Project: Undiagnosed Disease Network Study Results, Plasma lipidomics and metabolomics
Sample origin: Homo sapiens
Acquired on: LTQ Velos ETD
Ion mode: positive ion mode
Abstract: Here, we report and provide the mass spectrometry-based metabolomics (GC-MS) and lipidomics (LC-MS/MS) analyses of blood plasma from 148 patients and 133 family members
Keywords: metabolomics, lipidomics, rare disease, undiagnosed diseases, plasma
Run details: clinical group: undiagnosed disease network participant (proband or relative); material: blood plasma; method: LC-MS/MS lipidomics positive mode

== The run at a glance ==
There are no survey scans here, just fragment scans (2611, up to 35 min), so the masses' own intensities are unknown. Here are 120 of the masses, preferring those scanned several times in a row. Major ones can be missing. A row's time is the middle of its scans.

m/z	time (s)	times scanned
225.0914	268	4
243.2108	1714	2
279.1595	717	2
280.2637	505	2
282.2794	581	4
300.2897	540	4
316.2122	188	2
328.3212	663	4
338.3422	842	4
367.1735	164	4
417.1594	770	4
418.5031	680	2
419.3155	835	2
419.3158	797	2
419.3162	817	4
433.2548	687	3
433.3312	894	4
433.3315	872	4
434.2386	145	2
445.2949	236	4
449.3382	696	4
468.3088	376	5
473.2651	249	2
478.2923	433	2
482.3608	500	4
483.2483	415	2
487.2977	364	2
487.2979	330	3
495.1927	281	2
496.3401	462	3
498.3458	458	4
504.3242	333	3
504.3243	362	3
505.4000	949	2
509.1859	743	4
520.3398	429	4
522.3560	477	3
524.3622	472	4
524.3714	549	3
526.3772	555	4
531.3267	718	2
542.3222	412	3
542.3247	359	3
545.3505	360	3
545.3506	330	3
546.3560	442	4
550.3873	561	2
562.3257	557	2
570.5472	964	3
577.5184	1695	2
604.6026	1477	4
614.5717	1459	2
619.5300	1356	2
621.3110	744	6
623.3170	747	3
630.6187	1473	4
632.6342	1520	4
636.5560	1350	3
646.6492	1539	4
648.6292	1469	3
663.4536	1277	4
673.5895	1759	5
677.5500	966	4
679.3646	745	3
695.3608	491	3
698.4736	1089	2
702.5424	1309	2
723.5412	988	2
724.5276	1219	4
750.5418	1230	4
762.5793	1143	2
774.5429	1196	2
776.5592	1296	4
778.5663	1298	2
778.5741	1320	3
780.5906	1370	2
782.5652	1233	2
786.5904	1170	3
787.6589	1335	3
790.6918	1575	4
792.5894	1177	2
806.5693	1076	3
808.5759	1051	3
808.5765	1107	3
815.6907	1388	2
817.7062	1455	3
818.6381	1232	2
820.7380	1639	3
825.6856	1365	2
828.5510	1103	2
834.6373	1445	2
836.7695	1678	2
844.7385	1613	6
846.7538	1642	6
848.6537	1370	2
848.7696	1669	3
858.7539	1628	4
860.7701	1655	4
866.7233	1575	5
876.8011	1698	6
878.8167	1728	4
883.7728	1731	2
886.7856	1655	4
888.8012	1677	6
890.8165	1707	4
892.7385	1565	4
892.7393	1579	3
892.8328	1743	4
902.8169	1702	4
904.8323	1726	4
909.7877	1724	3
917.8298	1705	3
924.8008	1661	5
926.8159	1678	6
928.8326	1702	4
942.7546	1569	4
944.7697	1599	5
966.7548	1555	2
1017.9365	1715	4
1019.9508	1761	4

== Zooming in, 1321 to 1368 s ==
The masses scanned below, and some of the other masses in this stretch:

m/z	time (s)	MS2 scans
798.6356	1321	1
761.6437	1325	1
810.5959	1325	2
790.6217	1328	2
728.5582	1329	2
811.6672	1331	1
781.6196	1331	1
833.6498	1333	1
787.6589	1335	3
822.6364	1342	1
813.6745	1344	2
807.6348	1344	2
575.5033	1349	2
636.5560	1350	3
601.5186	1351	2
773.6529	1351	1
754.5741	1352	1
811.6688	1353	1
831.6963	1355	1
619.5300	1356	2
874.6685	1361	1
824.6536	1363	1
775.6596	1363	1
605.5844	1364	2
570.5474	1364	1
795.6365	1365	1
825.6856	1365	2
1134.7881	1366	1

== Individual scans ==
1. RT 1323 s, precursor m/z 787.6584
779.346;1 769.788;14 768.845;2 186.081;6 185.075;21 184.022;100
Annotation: Best ion formula, uncertain: C45H90N2O6P+. The selected precursor is its M+2 isotope peak.

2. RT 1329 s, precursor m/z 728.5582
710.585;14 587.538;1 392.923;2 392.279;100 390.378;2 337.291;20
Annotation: Best ion formula, uncertain: C41H79NO7P+. Confidence 0.83. Likely class: Glycerophospholipids. This scan alone may not settle the call.
Peak formulas, by exact mass:
  392.279 = C23H38NO4+

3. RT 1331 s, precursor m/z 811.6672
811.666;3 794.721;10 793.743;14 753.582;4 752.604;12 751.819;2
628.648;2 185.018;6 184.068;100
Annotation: Ion formula C47H92N2O6P+; adduct and structure open. This scan alone may not settle the call.

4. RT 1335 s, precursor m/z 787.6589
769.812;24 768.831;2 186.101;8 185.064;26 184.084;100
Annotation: Tentatively the lipid SM 40:2;O2 (C45H89N2O6P, [M+H]+). The selected precursor is its M+2 isotope peak. Confidence 0.55.

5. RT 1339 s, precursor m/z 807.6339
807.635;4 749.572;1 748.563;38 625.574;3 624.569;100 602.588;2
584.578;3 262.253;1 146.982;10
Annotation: Tentatively the lipid SM 40:2;O2 (C45H89N2O6P, [M+Na]+). Confidence 0.51.
Peak formulas, by exact mass:
  146.982 = C2H5NaO4P+
  748.563 = C42H80NNaO6P+ loss of C3H9N
  807.635 = C45H89N2NaO6P+ precursor

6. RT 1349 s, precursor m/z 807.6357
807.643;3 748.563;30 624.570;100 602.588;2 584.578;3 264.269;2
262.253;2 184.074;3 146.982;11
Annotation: Tentatively the lipid SM 40:2;O2 (C45H89N2O6P, [M+Na]+). Confidence 0.51.
Peak formulas, by exact mass:
  146.982 = C2H5NaO4P+
  748.563 = C42H80NNaO6P+ loss of C3H9N
  807.643 = C45H89N2NaO6P+ precursor

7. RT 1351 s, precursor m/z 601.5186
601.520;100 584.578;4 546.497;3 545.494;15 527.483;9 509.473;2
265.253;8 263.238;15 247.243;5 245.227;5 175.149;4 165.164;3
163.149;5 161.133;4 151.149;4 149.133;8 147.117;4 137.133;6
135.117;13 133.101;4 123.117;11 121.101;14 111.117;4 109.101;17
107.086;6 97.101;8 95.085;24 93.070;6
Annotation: Best ion formula, uncertain: C39H69O4+. Confidence 0.85.
Peak formulas, by exact mass:
  93.070 = C7H9+
  95.085 = C7H11+
  97.101 = C7H13+
  107.086 = C8H11+
  109.101 = C8H13+
  111.117 = C8H15+
  121.101 = C9H13+
  123.117 = C9H15+
  133.101 = C10H13+
  135.117 = C10H15+
  137.133 = C10H17+
  147.117 = C11H15+
  149.133 = C11H17+
  151.149 = C11H19+
  161.133 = C12H17+
  163.149 = C12H19+
  165.164 = C12H21+
  175.149 = C13H19+
  245.227 = C18H29+
  247.243 = C18H31+
  263.238 = C18H31O+
  265.253 = C18H33O+
  509.473 = C36H61O+ loss of C3H8O3
  527.483 = C36H63O2+ loss of C3H6O2
  545.494 = C36H65O3+ loss of C3H4O
  601.520 = C39H69O4+ precursor

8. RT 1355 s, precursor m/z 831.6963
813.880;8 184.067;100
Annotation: Best ion formula, uncertain: C47H96N2O7P+. This scan alone may not settle the call.

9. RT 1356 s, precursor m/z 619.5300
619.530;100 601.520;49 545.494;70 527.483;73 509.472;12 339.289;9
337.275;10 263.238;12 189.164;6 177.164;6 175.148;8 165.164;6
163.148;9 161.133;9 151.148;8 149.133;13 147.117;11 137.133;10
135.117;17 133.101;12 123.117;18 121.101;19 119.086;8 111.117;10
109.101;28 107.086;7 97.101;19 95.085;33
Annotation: Ion C39H71O5+, likely [M+H]+ of C39H70O5; structure open. Confidence 0.85.
Peak formulas, by exact mass:
  95.085 = C7H11+
  97.101 = C7H13+
  107.086 = C8H11+
  109.101 = C8H13+
  111.117 = C8H15+
  119.086 = C9H11+
  121.101 = C9H13+
  123.117 = C9H15+
  133.101 = C10H13+
  135.117 = C10H15+
  137.133 = C10H17+
  147.117 = C11H15+
  149.133 = C11H17+
  151.148 = C11H19+
  161.133 = C12H17+
  163.148 = C12H19+
  165.164 = C12H21+
  175.148 = C13H19+
  177.164 = C13H21+
  189.164 = C14H21+
  263.238 = C18H31O+
  337.275 = C21H37O3+
  339.289 = C21H39O3+
  509.472 = C36H61O+
  527.483 = C36H63O2+ loss of C3H8O3
  545.494 = C36H65O3+ loss of C3H6O2
  601.520 = C39H69O4+ loss of H2O
  619.530 = C39H71O5+ precursor

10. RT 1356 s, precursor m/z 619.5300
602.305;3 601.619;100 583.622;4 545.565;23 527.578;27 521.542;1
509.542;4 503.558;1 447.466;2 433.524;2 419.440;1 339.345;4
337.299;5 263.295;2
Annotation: Ion formula C39H71O5+; adduct and structure open. This scan alone may not settle the call. Some main peaks are unassigned, so the spectrum may be mixed.

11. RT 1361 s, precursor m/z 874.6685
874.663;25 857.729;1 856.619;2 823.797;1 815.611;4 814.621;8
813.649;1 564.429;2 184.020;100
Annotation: Best ion formula, uncertain: C52H93NO7P+. This scan alone may not settle the call. Some main peaks are unassigned, so the spectrum may be mixed.

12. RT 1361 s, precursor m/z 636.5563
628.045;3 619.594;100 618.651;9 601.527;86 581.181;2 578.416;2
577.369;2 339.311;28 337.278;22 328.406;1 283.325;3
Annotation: Ion formula C39H74NO5+; adduct and structure open.

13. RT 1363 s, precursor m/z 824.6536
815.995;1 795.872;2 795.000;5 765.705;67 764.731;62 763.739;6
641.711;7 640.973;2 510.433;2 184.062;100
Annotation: Best ion formula, uncertain: C48H91NO7P+. This scan alone may not settle the call. Some main peaks are unassigned, so the spectrum may be mixed.

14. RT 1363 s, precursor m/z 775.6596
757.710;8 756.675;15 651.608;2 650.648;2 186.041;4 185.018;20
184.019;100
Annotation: Best ion formula, uncertain: C44H90N2O6P+. The selected precursor is its M+2 isotope peak.

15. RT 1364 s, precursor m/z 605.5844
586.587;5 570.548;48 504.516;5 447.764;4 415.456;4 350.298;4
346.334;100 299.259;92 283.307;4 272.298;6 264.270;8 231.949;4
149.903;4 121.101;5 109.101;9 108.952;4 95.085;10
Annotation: Neutral losses: H2O + NH3 to 570.548. Fragments with one fitting formula: 121.101 C9H13+, 109.101 C8H13+, 95.085 C7H11+. No formula scored well. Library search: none.

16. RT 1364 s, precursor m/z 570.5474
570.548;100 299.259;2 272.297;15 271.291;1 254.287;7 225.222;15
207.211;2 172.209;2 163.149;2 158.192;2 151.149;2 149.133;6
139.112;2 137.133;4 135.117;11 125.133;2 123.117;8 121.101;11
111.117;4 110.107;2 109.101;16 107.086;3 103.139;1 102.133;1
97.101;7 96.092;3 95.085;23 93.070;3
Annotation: Best ion formula, uncertain: C35H72NO4+. This scan alone may not settle the call. Confidence 0.71.
Peak formulas, by exact mass:
  93.070 = C7H9+
  95.085 = C7H11+
  97.101 = C7H13+
  107.086 = C8H11+
  109.101 = C8H13+
  111.117 = C8H15+
  121.101 = C9H13+
  123.117 = C9H15+
  125.133 = C9H17+
  135.117 = C10H15+
  137.133 = C10H17+
  139.112 = C9H15O+
  149.133 = C11H17+
  151.149 = C11H19+
  163.149 = C12H19+
  207.211 = C15H27+
  225.222 = C15H29O+
  299.259 = C18H35O3+
  570.548 = C35H72NO4+ precursor

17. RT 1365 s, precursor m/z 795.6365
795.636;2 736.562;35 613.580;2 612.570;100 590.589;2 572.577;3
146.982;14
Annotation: Ion C44H89N2NaO6P+, likely [M+Na]+ of C44H89N2O6P; structure open. Confidence 0.77. Likely class: Sphingolipids.
Peak formulas, by exact mass:
  146.982 = C2H5NaO4P+
  736.562 = C41H80NNaO6P+ loss of C3H9N
  795.636 = C44H89N2NaO6P+ precursor

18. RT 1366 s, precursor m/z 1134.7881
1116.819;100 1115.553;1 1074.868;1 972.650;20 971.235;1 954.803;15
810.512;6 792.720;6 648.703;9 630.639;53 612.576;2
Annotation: Best ion formula, uncertain: C60H112NO18+. This scan alone may not settle the call. Some main peaks are unassigned, so the spectrum may be mixed.

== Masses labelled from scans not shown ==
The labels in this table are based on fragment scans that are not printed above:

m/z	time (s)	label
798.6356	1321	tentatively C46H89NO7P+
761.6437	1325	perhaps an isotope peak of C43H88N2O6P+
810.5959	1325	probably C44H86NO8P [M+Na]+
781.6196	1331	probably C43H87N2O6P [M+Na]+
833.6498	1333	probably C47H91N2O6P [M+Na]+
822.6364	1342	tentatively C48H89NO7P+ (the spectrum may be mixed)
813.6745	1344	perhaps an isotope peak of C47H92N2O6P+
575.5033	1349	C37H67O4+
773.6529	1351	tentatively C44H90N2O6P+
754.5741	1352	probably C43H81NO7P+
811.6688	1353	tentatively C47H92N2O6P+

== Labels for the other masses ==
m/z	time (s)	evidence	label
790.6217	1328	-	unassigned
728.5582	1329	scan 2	tentatively C41H79NO7P+
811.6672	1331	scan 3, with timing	probably [M+H]+ of the molecule that gives 833.6498 (C47H91N2O6P)
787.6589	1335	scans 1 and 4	perhaps an isotope peak of C45H90N2O6P+
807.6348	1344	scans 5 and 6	tentatively SM 40:2;O2, C45H89N2O6P [M+Na]+
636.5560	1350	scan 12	probably C39H74NO5+
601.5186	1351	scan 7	tentatively C39H69O4+
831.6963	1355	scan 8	tentatively C47H96N2O7P+
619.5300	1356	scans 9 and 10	probably C39H70O5 [M+H]+
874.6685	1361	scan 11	tentatively C52H93NO7P+ (the spectrum may be mixed)
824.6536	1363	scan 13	tentatively C48H91NO7P+ (the spectrum may be mixed)
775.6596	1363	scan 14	perhaps an isotope peak of C44H90N2O6P+
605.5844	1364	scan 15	unassigned
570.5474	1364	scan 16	tentatively C35H72NO4+
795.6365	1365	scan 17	probably C44H89N2O6P [M+Na]+
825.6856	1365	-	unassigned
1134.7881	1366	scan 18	tentatively C60H112NO18+ (the spectrum may be mixed)

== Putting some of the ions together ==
- At 1333 s, 2 masses probably come from one molecule, C47H91N2O6P: 833.6498 [M+Na]+ and 811.6672 [M+H]+.